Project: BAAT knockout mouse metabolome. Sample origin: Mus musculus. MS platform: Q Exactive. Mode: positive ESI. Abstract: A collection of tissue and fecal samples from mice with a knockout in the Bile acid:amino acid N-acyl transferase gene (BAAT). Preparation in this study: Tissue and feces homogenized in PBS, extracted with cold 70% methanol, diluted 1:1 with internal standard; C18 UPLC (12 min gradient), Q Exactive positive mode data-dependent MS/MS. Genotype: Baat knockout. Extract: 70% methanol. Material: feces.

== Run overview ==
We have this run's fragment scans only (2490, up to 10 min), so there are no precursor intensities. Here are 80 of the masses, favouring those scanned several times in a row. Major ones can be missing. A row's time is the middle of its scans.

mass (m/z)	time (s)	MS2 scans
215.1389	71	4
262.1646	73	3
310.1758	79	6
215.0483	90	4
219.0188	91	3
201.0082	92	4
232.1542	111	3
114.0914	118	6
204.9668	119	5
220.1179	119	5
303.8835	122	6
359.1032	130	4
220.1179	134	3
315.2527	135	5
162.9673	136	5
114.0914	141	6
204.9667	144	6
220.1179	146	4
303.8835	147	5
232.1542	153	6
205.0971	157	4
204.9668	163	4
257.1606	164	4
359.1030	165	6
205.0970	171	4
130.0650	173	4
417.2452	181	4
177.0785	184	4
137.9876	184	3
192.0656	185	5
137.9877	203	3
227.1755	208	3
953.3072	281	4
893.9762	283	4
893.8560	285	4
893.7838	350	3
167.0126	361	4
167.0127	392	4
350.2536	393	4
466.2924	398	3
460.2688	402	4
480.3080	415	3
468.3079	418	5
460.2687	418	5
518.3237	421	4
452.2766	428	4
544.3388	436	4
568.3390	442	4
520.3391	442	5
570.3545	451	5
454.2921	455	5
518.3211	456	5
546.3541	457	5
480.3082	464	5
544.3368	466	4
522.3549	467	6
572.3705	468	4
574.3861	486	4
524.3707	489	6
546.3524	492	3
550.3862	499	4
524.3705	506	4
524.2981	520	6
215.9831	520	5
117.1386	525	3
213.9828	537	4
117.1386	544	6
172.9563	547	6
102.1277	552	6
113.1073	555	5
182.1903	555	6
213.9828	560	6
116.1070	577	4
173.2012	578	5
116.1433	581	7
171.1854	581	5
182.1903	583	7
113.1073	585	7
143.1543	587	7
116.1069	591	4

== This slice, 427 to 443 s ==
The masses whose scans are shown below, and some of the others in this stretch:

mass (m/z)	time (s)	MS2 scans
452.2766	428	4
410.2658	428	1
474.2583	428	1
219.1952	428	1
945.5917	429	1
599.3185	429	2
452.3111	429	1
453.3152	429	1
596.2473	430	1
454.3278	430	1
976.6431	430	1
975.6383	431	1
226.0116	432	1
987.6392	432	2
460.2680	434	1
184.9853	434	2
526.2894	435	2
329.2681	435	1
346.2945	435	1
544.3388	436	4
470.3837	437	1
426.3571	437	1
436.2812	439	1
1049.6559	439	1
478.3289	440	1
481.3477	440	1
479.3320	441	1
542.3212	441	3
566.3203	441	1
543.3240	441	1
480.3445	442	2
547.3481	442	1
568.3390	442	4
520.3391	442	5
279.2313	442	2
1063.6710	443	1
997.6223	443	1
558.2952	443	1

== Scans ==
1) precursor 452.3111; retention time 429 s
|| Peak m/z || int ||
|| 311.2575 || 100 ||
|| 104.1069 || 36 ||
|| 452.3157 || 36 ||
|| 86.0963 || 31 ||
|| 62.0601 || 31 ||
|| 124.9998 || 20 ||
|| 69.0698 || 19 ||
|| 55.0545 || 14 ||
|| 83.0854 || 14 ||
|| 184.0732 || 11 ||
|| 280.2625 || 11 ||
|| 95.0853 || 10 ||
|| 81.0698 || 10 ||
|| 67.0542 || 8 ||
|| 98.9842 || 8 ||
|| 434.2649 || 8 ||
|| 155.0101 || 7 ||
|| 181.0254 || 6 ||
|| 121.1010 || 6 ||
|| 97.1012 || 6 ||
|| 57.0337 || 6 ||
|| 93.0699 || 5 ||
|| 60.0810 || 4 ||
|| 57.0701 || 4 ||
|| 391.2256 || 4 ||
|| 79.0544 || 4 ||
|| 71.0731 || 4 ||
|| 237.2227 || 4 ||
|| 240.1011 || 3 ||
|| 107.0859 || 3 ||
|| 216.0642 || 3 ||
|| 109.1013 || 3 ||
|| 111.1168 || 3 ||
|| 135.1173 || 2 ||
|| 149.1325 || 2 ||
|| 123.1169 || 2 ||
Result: A weak lead: LPC O-14:1, C22H46NO6P, [M+H]+.
Fragment ions:
m/z 452.3157 C22H47NO6P+ (precursor)
m/z 311.2575 C19H35O3+
m/z 280.2625 C18H34NO+
m/z 184.0732 C5H15NO4P+
m/z 181.0254 C5H10O5P+
m/z 155.0101 C3H8O5P+
m/z 124.9998 C2H6O4P+
m/z 121.1010 C9H13+
m/z 104.1069 C5H14NO+
m/z 98.9842 H4O4P+
m/z 97.1012 C7H13+
m/z 95.0853 C7H11+
m/z 93.0699 C7H9+
m/z 86.0963 C5H12N+
m/z 83.0854 C6H11+
m/z 81.0698 C6H9+
m/z 79.0544 C6H7+
m/z 69.0698 C5H9+
m/z 67.0542 C5H7+
m/z 62.0601 C2H8NO+
m/z 60.0810 C3H10N+
m/z 57.0701 C4H9+
m/z 57.0337 C3H5O+
m/z 55.0545 C4H7+

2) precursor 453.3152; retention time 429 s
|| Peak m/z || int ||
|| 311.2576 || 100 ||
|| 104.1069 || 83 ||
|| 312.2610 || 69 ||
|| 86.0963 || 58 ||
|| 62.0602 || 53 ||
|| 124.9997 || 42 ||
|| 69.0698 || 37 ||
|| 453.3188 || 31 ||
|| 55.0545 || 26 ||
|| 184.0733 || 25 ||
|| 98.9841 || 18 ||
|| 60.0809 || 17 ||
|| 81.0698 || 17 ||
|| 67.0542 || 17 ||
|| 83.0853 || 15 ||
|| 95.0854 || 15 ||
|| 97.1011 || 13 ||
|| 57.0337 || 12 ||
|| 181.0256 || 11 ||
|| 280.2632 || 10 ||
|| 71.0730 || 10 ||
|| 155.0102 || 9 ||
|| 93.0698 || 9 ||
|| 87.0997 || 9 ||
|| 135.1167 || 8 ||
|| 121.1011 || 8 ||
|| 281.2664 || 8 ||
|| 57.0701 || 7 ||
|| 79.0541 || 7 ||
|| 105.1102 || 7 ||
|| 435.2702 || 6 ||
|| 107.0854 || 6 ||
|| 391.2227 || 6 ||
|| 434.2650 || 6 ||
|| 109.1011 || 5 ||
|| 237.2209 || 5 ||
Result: A weak lead: LPC O-14:1, C22H46NO6P, [M+H]+. The selected precursor is its M+1 isotope peak.

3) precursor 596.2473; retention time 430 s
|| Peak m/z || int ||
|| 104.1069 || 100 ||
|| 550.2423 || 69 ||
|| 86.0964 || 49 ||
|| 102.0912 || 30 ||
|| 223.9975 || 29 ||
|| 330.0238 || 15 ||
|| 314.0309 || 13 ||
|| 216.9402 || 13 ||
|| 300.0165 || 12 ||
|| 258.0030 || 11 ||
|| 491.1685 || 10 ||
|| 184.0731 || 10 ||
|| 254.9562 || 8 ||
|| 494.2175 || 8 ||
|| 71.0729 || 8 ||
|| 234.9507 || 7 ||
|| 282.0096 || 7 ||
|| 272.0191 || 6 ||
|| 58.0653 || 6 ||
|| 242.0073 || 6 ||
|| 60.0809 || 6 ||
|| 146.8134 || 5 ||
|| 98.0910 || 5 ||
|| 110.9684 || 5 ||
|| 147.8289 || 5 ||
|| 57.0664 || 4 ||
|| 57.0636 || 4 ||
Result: Neutral losses: CH2O2 to 550.2423. Small ions: 104.1069 C5H14NO+, 102.0912 C5H12NO+, 86.0964 C5H12N+, 60.0809 C3H10N+, 58.0653 C3H8N+. Formula candidates: C24H42N3O12S+, score 0.12. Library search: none.

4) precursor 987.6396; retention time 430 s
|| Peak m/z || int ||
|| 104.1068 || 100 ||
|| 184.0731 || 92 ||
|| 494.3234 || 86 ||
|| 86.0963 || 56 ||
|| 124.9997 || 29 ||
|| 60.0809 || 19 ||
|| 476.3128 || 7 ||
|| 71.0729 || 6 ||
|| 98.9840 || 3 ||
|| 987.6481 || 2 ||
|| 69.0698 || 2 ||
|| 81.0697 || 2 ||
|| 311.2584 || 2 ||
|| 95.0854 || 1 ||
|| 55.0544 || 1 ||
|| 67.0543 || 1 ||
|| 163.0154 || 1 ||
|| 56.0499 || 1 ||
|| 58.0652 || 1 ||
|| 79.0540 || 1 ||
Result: Best ion formula, uncertain: C48H97N2O14P2+. Class: Glycerophospholipids.
Fragment ions:
m/z 987.6481 C48H97N2O14P2+ (precursor)
m/z 494.3234 C24H49NO7P+
m/z 476.3128 C24H47NO6P+
m/z 184.0731 C5H15NO4P+
m/z 124.9997 C2H6O4P+
m/z 104.1068 C5H14NO+
m/z 86.0963 C5H12N+
m/z 60.0809 C3H10N+

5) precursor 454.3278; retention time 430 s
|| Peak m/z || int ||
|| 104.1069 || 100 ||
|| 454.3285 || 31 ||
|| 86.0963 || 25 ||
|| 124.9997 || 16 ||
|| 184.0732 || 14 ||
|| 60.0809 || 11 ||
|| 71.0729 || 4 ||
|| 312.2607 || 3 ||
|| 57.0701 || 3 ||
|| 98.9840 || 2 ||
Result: Likely the lipid LPC O-14:0 (C22H48NO6P, [M+H]+).
Fragment ions:
m/z 454.3285 C22H49NO6P+ (precursor)
m/z 184.0732 C5H15NO4P+
m/z 124.9997 C2H6O4P+
m/z 104.1069 C5H14NO+
m/z 86.0963 C5H12N+
m/z 60.0809 C3H10N+

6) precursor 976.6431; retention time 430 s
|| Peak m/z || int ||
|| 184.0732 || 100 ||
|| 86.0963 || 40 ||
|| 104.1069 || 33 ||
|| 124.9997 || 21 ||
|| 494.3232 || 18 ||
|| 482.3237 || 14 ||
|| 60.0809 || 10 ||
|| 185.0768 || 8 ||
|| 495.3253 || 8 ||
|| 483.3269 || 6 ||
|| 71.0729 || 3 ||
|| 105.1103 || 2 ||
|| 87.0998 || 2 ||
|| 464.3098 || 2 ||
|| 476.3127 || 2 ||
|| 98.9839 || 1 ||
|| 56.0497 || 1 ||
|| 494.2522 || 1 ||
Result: Small ions: 104.1069 C5H14NO+, 86.0963 C5H12N+, 60.0809 C3H10N+. Formula: undetermined. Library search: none.

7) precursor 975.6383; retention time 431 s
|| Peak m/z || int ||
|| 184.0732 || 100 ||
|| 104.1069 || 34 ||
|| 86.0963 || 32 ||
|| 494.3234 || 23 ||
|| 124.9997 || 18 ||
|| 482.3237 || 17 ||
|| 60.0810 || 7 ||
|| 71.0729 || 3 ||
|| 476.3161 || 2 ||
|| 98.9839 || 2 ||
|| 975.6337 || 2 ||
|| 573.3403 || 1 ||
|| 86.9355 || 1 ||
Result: Small ions: 104.1069 C5H14NO+, 86.0963 C5H12N+, 60.0810 C3H10N+. Formula: undetermined. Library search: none.

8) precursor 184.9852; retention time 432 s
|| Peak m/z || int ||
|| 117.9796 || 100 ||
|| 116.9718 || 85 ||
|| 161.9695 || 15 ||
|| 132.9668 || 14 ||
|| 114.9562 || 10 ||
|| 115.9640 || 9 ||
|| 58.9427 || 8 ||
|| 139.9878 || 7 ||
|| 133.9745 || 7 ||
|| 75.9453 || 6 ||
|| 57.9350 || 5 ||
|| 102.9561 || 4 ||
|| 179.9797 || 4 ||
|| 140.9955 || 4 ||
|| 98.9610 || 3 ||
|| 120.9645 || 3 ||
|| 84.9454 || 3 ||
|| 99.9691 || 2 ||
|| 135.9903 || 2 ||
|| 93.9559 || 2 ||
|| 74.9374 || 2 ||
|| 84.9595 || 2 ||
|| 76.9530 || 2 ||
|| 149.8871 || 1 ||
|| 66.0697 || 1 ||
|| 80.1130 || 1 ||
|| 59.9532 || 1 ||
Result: Reads as inorganic or metal-containing ion.

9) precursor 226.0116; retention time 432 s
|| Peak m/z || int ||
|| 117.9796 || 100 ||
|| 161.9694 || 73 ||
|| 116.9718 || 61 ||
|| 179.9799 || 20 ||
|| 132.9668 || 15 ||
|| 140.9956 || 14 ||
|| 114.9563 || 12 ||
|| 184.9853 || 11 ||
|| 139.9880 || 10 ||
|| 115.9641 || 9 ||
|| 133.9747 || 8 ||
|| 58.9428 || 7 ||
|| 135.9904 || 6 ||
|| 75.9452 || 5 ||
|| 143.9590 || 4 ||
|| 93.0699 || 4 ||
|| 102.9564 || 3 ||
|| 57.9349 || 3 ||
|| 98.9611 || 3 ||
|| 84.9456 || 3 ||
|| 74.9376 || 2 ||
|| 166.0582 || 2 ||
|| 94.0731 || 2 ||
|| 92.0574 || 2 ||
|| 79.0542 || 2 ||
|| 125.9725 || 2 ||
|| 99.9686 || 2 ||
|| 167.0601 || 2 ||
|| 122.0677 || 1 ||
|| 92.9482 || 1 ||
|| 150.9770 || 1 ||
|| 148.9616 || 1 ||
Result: Reads as inorganic or metal-containing ion.

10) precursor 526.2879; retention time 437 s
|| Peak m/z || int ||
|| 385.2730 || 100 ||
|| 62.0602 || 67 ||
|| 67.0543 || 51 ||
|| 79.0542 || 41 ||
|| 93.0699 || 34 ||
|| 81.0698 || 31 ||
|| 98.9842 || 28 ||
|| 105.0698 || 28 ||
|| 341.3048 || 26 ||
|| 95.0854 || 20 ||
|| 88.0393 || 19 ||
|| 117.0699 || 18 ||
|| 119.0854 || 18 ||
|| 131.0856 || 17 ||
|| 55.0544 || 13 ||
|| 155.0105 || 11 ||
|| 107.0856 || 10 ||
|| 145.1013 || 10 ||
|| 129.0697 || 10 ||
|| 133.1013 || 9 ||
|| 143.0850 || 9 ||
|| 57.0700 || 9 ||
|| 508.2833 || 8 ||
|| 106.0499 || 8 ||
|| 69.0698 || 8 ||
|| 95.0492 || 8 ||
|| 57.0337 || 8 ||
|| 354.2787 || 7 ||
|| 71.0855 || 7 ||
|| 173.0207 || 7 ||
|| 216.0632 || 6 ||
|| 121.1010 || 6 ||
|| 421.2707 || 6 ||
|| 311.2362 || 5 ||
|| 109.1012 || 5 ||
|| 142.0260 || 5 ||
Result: Small ions: 145.1013 C11H13+, 143.0850 C11H11+, 133.1013 C10H13+, 131.0856 C10H11+, 129.0697 C10H9+, 121.1010 C9H13+, 119.0854 C9H11+, 117.0699 C9H9+, 109.1012 C8H13+, 107.0856 C8H11+, 106.0499 C3H8NO3+, 105.0698 C8H9+, 95.0854 C7H11+, 95.0492 C6H7O+, 93.0699 C7H9+, 88.0393 C3H6NO2+, 81.0698 C6H9+, 79.0542 C6H7+, 71.0855 C5H11+, 69.0698 C5H9+, 67.0543 C5H7+, 62.0602 C2H8NO+, 57.0700 C4H9+, 57.0337 C3H5O+, 55.0544 C4H7+. Formula candidates: C27H41N3NaO6+, score 0.10. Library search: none.

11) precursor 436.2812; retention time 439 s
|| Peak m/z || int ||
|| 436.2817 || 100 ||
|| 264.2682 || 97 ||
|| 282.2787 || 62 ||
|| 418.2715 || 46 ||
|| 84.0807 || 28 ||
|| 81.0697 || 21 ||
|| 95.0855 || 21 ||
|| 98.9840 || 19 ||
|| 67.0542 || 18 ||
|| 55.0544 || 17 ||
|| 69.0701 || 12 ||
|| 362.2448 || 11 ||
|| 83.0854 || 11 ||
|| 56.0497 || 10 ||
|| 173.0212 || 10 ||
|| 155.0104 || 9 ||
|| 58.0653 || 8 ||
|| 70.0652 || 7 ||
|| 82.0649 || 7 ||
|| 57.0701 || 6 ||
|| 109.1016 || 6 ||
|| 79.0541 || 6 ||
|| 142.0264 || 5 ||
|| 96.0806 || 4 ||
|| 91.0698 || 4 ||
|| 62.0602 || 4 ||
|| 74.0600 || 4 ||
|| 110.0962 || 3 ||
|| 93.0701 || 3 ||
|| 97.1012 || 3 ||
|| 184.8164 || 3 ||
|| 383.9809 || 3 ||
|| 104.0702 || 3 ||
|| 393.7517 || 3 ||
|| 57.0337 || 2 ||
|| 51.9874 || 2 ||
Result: Likely the lipid LPE O-16:2 (C21H42NO6P, [M+H]+).
Fragment ions:
m/z 436.2817 C21H43NO6P+ (precursor)
m/z 418.2715 C21H41NO5P+
m/z 362.2448 C18H37NO4P+
m/z 282.2787 C18H36NO+
m/z 264.2682 C18H34N+
m/z 173.0212 C3H10O6P+
m/z 155.0104 C3H8O5P+
m/z 142.0264 C2H9NO4P+
m/z 109.1016 C8H13+
m/z 98.9840 H4O4P+
m/z 96.0806 C6H10N+
m/z 95.0855 C7H11+
m/z 84.0807 C5H10N+
m/z 83.0854 C6H11+
m/z 82.0649 C5H8N+
m/z 81.0697 C6H9+
m/z 79.0541 C6H7+
m/z 74.0600 C3H8NO+
m/z 70.0652 C4H8N+
m/z 69.0701 C5H9+
m/z 67.0542 C5H7+
m/z 62.0602 C2H8NO+
m/z 58.0653 C3H8N+
m/z 57.0701 C4H9+
m/z 56.0497 C3H6N+
m/z 55.0544 C4H7+

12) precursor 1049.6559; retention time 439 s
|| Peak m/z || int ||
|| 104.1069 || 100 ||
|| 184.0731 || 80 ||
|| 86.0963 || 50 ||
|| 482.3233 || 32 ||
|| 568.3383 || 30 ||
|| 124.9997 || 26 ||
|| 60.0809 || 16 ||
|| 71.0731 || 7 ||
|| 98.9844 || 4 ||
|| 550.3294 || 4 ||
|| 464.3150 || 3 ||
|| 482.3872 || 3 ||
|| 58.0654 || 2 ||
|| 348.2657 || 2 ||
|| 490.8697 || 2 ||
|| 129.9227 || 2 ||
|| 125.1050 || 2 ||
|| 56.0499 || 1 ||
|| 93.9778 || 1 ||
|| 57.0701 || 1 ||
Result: Small ions: 104.1069 C5H14NO+, 86.0963 C5H12N+, 60.0809 C3H10N+. Formula: undetermined. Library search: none.

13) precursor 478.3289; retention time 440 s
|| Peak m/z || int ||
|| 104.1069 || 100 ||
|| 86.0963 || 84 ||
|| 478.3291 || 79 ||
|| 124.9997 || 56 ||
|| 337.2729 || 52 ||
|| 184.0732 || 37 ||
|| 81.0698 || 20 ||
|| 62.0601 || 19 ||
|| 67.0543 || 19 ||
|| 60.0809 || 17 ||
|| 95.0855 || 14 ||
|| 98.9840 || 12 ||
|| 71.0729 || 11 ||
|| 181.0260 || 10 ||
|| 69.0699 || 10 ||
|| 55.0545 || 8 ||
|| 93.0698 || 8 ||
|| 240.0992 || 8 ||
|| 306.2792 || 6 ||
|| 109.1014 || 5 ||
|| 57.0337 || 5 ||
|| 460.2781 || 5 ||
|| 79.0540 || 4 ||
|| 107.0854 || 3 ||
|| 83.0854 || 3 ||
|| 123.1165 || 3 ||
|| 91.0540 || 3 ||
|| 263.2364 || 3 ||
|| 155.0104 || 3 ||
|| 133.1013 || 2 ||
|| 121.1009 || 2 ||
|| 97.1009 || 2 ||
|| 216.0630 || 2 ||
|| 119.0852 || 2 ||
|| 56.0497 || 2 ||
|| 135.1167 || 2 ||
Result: A weak lead: LPC O-16:2, C24H48NO6P, [M+H]+.
Fragment ions:
m/z 478.3291 C24H49NO6P+ (precursor)
m/z 337.2729 C21H37O3+
m/z 306.2792 C20H36NO+
m/z 240.0992 C8H19NO5P+
m/z 184.0732 C5H15NO4P+
m/z 181.0260 C5H10O5P+
m/z 124.9997 C2H6O4P+
m/z 109.1014 C8H13+
m/z 104.1069 C5H14NO+
m/z 98.9840 H4O4P+
m/z 95.0855 C7H11+
m/z 93.0698 C7H9+
m/z 86.0963 C5H12N+
m/z 81.0698 C6H9+
m/z 79.0540 C6H7+
m/z 69.0699 C5H9+
m/z 67.0543 C5H7+
m/z 62.0601 C2H8NO+
m/z 60.0809 C3H10N+
m/z 57.0337 C3H5O+
m/z 55.0545 C4H7+

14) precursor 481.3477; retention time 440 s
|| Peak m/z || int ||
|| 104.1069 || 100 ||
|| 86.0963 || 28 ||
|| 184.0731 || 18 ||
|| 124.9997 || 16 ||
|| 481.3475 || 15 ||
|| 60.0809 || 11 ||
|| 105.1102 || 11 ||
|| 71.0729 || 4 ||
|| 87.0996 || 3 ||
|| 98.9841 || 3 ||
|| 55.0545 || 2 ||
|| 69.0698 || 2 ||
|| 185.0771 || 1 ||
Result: Composition C24H51NO6P+; not identified further. The selected precursor is its M+1 isotope peak.

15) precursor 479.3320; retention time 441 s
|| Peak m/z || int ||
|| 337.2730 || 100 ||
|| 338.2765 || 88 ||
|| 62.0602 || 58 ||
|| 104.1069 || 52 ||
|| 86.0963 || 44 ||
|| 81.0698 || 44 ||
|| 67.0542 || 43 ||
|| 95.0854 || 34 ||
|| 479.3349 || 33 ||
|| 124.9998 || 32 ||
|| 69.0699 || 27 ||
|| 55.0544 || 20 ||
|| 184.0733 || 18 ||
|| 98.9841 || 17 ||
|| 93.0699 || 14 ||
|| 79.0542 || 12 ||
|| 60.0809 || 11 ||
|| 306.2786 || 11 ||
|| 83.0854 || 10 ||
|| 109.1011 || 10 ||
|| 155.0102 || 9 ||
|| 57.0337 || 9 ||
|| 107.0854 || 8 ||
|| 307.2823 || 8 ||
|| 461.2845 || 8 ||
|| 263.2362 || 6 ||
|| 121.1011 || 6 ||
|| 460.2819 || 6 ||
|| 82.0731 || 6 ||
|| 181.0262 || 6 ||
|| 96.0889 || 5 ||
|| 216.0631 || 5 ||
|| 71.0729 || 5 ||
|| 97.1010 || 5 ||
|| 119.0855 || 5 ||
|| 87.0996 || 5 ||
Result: A weak lead: LPC 16:0, C24H50NO7P, [M+H-H2O]+. The selected precursor is its M+1 isotope peak.

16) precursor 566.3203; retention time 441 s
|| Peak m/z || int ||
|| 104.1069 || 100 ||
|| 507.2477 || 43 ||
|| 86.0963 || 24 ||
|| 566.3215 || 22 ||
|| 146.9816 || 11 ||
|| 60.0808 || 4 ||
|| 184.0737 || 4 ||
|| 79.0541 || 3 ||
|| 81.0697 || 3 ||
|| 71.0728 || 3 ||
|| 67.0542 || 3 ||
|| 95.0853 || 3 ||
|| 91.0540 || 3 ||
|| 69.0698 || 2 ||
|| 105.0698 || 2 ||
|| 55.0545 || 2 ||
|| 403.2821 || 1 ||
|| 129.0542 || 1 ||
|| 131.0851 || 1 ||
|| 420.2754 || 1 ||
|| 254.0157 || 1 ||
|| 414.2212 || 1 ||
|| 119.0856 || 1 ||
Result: C28H50NNaO7P+; most likely C28H50NO7P as [M+Na]+. No structure assigned. Class: Glycerophospholipids.
Fragment ions:
m/z 566.3215 C28H50NNaO7P+ (precursor)
m/z 507.2477 C25H41NaO7P+
m/z 146.9816 C2H5NaO4P+
m/z 104.1069 C5H14NO+
m/z 86.0963 C5H12N+

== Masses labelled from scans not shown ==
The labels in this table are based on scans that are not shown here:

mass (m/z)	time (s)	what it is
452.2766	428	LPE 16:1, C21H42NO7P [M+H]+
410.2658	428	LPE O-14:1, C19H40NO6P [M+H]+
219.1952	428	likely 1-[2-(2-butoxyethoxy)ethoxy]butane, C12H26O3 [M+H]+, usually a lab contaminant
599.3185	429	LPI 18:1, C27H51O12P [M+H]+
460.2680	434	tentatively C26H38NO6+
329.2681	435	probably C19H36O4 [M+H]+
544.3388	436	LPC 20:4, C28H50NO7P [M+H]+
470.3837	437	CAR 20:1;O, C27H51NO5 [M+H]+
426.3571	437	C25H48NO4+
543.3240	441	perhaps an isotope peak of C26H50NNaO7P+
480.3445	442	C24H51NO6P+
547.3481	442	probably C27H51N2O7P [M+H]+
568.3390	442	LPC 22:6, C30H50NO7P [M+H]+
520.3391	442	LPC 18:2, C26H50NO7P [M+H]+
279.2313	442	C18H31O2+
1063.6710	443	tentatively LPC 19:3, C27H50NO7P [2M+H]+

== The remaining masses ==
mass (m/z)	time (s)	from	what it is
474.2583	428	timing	probably [M+Na]+ of the molecule that gives 452.2766 (LPE 16:1)
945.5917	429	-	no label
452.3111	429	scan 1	tentatively LPC O-14:1, C22H46NO6P [M+H]+
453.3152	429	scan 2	perhaps an isotope peak of C22H47NO6P+
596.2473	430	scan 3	no label
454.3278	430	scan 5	likely LPC O-14:0, C22H48NO6P [M+H]+
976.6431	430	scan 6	no label
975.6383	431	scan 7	no label
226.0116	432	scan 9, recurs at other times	probably an inorganic or metal-containing ion (perhaps background, or a peak's tail)
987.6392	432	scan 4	tentatively C48H97N2O14P2+
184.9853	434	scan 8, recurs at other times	probably an inorganic or metal-containing ion (perhaps background, or a peak's tail)
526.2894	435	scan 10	no label
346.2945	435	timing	probably [M+NH4]+ of the molecule that gives 329.2681 (C19H36O4)
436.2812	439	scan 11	likely LPE O-16:2, C21H42NO6P [M+H]+
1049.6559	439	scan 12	no label
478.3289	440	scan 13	tentatively LPC O-16:2, C24H48NO6P [M+H]+
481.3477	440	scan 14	perhaps an isotope peak of C24H51NO6P+
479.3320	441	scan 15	perhaps an isotope peak of C24H49NO6P+
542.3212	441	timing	probably [M+Na]+ of the molecule that gives 520.3391 (LPC 18:2)
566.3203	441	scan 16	probably C28H50NO7P [M+Na]+
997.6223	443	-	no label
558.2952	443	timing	probably [M+K]+ of the molecule that gives 520.3391 (LPC 18:2)

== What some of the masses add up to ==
- At 428 s, 2 masses probably come from one molecule, LPE 16:1 (C21H42NO7P): 452.2766 [M+H]+ and 474.2583 [M+Na]+.
- At 435 s, 2 masses probably come from one molecule, C19H36O4: 329.2681 [M+H]+ and 346.2945 [M+NH4]+.
- At 442 s, 3 masses probably come from one molecule, LPC 18:2 (C26H50NO7P): 520.3391 [M+H]+, 542.3212 [M+Na]+ and 558.2952 [M+K]+.